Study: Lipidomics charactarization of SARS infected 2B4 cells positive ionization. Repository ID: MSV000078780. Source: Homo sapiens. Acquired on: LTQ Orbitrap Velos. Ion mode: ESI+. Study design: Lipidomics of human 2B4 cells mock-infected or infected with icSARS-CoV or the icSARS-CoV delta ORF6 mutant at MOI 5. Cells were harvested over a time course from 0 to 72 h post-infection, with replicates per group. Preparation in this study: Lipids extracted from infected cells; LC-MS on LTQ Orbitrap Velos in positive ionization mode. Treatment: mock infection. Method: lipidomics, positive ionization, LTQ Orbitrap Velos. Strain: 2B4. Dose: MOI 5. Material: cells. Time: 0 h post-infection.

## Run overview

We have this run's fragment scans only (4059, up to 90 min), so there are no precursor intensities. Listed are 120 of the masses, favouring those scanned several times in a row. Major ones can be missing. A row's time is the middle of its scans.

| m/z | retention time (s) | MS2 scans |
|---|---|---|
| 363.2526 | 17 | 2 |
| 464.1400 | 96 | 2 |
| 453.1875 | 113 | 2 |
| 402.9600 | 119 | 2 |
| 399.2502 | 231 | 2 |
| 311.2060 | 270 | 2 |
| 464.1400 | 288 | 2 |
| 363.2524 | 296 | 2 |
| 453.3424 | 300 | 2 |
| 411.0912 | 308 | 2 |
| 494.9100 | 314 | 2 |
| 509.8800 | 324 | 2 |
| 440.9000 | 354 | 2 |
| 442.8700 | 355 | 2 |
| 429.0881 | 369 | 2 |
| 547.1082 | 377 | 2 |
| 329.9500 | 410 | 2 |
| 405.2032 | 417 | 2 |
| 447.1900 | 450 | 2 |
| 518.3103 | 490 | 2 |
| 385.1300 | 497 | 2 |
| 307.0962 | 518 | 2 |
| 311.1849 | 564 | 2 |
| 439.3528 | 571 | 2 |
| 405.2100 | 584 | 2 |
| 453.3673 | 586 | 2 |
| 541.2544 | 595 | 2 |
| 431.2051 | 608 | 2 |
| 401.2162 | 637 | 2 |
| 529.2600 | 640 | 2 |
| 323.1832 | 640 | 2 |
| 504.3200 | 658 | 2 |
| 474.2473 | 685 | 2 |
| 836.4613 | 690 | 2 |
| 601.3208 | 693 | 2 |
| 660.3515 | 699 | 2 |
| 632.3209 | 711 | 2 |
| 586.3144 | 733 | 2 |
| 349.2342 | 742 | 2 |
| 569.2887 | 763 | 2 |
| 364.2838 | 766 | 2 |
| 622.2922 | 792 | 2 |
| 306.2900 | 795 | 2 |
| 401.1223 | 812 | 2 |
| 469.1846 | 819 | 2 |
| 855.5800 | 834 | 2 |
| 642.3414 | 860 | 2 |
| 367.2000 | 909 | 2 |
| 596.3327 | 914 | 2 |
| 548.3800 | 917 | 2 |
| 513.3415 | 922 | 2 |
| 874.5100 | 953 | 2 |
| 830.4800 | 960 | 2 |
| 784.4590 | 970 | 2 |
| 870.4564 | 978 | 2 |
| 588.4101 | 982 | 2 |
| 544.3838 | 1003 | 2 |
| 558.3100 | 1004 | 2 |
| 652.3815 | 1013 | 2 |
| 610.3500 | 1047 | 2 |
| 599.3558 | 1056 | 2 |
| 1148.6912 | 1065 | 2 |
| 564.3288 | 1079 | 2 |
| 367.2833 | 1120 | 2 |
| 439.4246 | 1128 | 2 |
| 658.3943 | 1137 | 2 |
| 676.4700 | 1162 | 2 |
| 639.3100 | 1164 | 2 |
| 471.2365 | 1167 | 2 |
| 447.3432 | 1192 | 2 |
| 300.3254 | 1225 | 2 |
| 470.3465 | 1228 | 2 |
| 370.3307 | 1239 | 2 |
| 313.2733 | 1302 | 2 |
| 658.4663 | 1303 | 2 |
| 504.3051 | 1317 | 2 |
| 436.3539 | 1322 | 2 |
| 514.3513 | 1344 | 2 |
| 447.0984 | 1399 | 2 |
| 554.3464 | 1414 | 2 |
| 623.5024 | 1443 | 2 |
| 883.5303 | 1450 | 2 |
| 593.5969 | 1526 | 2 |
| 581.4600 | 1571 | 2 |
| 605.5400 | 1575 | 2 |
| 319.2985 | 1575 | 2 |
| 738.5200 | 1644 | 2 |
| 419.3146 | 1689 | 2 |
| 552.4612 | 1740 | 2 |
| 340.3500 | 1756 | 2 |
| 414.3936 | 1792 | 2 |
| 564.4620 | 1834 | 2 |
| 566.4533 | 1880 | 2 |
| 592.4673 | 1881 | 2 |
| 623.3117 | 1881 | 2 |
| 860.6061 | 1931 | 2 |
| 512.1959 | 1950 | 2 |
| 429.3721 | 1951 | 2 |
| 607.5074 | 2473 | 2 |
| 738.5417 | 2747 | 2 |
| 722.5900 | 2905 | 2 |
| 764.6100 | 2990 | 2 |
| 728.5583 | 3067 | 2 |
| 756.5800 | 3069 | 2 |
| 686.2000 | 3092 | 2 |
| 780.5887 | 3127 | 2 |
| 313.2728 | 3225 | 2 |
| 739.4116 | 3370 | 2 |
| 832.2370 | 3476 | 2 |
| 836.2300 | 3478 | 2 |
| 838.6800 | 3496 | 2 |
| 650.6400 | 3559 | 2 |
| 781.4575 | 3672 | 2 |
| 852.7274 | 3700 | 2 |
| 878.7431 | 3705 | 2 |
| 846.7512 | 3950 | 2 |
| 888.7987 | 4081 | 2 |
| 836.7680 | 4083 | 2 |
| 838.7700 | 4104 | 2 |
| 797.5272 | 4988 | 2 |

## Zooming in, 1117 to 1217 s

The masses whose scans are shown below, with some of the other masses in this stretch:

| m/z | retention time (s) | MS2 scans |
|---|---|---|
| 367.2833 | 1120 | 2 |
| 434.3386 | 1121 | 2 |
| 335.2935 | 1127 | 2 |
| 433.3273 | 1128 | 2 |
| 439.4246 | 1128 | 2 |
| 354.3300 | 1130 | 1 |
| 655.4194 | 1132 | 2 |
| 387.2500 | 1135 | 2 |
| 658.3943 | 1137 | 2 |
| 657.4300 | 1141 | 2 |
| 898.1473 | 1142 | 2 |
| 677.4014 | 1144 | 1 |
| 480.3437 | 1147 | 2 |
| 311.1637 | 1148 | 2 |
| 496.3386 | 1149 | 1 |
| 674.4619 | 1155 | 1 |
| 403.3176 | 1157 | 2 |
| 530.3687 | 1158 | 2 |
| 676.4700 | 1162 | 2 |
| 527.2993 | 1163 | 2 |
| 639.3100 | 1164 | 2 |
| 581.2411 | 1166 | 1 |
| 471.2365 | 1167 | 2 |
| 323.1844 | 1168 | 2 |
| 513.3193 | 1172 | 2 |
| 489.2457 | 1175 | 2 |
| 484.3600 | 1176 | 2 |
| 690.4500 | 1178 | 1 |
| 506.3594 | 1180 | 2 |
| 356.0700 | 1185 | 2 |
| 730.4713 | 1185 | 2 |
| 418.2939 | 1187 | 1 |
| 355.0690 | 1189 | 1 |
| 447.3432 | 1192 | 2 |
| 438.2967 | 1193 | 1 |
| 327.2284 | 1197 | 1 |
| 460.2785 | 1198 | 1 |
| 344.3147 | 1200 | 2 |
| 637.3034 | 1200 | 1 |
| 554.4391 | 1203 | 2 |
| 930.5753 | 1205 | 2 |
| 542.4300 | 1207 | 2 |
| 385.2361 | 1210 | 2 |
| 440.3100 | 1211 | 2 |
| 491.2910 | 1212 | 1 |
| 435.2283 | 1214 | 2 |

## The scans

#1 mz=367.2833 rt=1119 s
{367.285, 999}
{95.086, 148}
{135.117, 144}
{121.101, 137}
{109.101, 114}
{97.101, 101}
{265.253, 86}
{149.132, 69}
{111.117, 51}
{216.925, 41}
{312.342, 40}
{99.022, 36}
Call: Composition C22H39O4+; not identified further.
Annotated peaks:
  95.086 C7H11+
  97.101 C7H13+
  109.101 C8H13+
  111.117 C8H15+
  121.101 C9H13+
  135.117 C10H15+
  149.132 C11H17+
  265.253 C18H33O+ (loss of C4H6O3)
  367.285 precursor

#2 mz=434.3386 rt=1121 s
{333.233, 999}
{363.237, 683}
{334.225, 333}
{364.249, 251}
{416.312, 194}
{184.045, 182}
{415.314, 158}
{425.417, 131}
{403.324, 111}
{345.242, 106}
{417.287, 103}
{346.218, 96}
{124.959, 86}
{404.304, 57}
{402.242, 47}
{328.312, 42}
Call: Tentative composition C23H49NO4P+. This scan alone may not settle the call.

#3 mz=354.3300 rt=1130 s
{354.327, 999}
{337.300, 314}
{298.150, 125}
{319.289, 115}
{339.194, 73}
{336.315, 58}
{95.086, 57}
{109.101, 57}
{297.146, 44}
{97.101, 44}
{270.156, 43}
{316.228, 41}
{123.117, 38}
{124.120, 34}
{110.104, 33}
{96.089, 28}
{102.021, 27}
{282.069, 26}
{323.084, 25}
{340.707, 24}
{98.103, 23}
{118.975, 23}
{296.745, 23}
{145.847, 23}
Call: Fragments with one fitting formula: 123.117 C9H15+, 109.101 C8H13+, 97.101 C7H13+, 95.086 C7H11+.

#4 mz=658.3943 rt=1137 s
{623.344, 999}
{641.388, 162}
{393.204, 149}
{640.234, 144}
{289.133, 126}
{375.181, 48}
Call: Composition C37H56NO9+; not identified further. This scan alone may not settle the call.

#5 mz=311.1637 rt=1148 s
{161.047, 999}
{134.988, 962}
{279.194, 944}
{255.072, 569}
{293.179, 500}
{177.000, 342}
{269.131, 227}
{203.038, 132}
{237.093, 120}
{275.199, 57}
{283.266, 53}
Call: Composition C20H23O3+; not identified further. This scan alone may not settle the call. Much of the strong signal is not assigned to this ion.

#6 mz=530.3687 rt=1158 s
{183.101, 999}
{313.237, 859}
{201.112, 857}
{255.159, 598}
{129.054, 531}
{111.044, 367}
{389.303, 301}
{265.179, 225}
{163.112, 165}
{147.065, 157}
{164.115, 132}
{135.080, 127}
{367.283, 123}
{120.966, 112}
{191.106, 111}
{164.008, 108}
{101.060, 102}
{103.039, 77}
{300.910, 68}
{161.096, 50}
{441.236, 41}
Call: Fragments with one fitting formula: 163.112 C11H15O+, 147.065 C6H11O4+, 135.080 C9H11O+, 129.054 C6H9O3+, 111.044 C6H7O2+, 103.039 C4H7O3+, 101.060 C5H9O2+. Tentative formulas, best first: C28H52NO8+, score 0.30.

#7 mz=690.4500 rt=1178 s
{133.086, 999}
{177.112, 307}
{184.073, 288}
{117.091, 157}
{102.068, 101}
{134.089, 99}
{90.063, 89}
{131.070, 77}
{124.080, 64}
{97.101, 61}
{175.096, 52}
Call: Fragments with one fitting formula: 133.086 C6H13O3+, 131.070 C6H11O3+, 117.091 C6H13O2+, 97.101 C7H13+. Possible markers: 133.086 (polyethylene glycol unit).

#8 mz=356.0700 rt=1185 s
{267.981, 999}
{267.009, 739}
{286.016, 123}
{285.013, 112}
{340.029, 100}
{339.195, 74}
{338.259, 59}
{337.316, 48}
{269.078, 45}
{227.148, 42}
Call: Likely inorganic or metal-containing ion. This scan alone may not settle the call.

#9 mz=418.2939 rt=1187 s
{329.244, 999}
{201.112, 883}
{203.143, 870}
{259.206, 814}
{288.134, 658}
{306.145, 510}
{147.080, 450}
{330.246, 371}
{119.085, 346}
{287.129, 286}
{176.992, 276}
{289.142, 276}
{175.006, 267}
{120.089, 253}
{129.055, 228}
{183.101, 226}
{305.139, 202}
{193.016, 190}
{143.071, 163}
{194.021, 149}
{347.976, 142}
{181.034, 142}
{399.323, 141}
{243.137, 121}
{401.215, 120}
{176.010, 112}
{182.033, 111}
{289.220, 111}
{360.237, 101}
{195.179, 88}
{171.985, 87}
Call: Tentative composition C25H40NO4+. This scan alone may not settle the call.

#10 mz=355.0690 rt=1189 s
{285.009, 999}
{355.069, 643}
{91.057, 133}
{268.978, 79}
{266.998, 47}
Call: Likely siloxane background ion.

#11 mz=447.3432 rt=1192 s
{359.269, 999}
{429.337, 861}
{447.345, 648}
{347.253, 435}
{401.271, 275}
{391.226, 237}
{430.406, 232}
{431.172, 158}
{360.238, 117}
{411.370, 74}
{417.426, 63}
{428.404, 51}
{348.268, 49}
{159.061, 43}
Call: Tentative composition C26H48NaO4+. This scan alone may not settle the call.

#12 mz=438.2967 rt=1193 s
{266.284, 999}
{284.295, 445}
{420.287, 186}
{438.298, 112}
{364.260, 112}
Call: C21H44NO6P, seen as [M+H]+: LPE O-16:1. Class: ether lysophosphatidylethanolamine.
Annotated peaks:
  266.284 C18H36N+ (loss of C3H9O6P)
  284.295 C18H38NO+ (loss of C3H7O5P)
  364.260 C18H39NO4P+ (loss of C3H6O2)
  420.287 C21H43NO5P+ (loss of H2O)
  438.298 precursor

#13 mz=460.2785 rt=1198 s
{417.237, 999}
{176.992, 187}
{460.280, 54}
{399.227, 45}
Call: Elutes with scan 12, and together they fit one molecule, C21H44NO6P, as [M+H]+ there and [M+Na]+ here. A weak lead: LPE O-16:1, C21H44NO6P, [M+Na]+.
Annotated peaks:
  176.992 C3H7NaO5P+
  399.227 C19H37NaO5P+ (loss of C2H7NO)
  417.237 C19H39NaO6P+ (loss of C2H5N)
  460.280 precursor

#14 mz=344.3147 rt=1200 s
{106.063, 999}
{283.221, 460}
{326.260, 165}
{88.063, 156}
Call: Tentative composition C20H42NO3+.

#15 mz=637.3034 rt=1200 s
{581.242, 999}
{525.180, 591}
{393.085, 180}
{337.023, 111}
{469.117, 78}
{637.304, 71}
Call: [M+H]+ of C33H50O8P2; best candidate, uncertain: CC(C)(C)c1ccc(OP2(=O)OCC3(CO2)COP(=O)(Oc2ccc(C(C)(C)C)cc2C(C)(C)C)OC3)c(C(C)(C)C)c1. This scan alone may not settle the call.
Possible structures for C33H50O8P2 [M+H]+ (probability):
  CC(C)(C)c1ccc(OP2(=O)OCC3(CO2)COP(=O)(Oc2ccc(C(C)(C)C)cc2C(C)(C)C)OC3)c(C(C)(C)C)c1, p=0.60
  something else, p=0.40
Annotated peaks:
  337.023 C11H15O8P2+
  393.085 C15H23O8P2+
  469.117 C21H27O8P2+ (loss of C12H24)
  525.180 C25H35O8P2+ (loss of C8H16)
  581.242 C29H43O8P2+ (loss of C4H8)
  637.304 precursor

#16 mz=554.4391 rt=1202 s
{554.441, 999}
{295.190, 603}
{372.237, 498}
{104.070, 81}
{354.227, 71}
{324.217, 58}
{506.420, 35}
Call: Tentative composition C32H60NO6+. This scan alone may not settle the call.
Annotated peaks:
  104.070 C4H10NO2+
  295.190 C17H27O4+
  324.217 C18H30NO4+
  354.227 C19H32NO5+
  372.237 C19H34NO6+ (loss of C13H26)
  506.420 C31H56NO4+ (loss of CH4O2)
  554.441 precursor

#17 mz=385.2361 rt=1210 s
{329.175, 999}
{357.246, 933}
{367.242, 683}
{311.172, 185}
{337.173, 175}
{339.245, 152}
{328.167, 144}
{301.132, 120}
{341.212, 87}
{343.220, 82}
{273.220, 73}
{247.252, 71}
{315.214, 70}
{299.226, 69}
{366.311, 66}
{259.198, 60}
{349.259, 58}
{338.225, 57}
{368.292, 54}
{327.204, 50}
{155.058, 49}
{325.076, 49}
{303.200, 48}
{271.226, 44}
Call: Tentative composition C24H33O4+.

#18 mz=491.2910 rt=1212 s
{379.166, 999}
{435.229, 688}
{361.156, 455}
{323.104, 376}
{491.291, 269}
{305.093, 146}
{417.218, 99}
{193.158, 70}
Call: Likely formula C28H43O5P ([M+H]+, ion C28H44O5P+).
Annotated peaks:
  193.158 C13H21O+
  305.093 C16H18O4P+ (loss of C12H26O)
  323.104 C16H20O5P+ (loss of C12H24)
  361.156 C20H26O4P+ (loss of C8H18O)
  379.166 C20H28O5P+ (loss of C8H16)
  417.218 C24H34O4P+ (loss of C4H10O)
  435.229 C24H36O5P+ (loss of C4H8)
  491.291 precursor

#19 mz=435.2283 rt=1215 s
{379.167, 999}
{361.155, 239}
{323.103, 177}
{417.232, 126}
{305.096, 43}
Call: Neutral losses: C4H8 to 379.167. Tentative formulas, best first: C24H36O5P+, score 0.26.

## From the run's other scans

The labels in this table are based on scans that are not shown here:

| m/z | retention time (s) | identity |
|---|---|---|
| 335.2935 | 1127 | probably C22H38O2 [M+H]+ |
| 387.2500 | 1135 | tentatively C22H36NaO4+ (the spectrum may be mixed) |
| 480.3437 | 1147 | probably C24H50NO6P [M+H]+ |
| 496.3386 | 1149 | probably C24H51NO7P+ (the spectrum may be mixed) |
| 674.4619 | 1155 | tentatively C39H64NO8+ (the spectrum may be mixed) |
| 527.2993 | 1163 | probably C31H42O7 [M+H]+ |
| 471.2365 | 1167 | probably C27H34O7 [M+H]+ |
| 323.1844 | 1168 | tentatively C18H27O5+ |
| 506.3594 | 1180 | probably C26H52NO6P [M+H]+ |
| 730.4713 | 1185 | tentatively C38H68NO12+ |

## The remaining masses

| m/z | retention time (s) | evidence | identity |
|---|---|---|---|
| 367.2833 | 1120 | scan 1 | C22H39O4+ |
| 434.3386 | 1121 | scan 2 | tentatively C23H49NO4P+ |
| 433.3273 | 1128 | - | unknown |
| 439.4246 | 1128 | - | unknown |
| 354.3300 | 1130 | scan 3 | unknown |
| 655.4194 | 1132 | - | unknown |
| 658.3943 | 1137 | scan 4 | probably C37H56NO9+ |
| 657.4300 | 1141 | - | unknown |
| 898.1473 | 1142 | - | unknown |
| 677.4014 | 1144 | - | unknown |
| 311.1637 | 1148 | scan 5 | probably C20H23O3+ (the spectrum may be mixed) |
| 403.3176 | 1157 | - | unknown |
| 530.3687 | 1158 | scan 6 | unknown |
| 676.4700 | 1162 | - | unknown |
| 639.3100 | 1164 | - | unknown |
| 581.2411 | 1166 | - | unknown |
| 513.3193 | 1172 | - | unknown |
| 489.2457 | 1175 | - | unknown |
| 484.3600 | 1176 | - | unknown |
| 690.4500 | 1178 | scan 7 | unknown |
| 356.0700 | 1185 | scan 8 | probably an inorganic or metal-containing ion |
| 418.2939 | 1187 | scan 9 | tentatively C25H40NO4+ |
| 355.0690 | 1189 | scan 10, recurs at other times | probably a siloxane background ion (perhaps background, or a peak's tail) |
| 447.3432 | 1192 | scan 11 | tentatively C26H48NaO4+ |
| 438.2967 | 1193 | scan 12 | putatively LPE O-16:1, C21H44NO6P [M+H]+ |
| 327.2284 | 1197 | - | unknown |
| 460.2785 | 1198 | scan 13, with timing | probably [M+Na]+ of the molecule that gives 438.2967 (putatively LPE O-16:1) |
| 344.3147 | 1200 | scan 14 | tentatively C20H42NO3+ |
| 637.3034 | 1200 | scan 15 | tentatively CC(C)(C)c1ccc(OP2(=O)OCC3(CO2)COP(=O)(Oc2ccc(C(C)(C)C)cc2C(C)(C)C)OC3)c(C(C)(C)C)c1, C33H50O8P2 [M+H]+, usually a lab contaminant |
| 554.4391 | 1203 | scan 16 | tentatively C32H60NO6+ |
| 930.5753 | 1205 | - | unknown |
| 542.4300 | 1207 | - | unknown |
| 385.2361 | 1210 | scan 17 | tentatively C24H33O4+ |
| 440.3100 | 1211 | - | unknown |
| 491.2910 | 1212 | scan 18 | probably C28H43O5P [M+H]+ |
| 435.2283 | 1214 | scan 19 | unknown |

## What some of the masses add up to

- At 1193 s, 2 masses probably come from one molecule, putatively LPE O-16:1 (C21H44NO6P): 438.2967 [M+H]+ and 460.2785 [M+Na]+.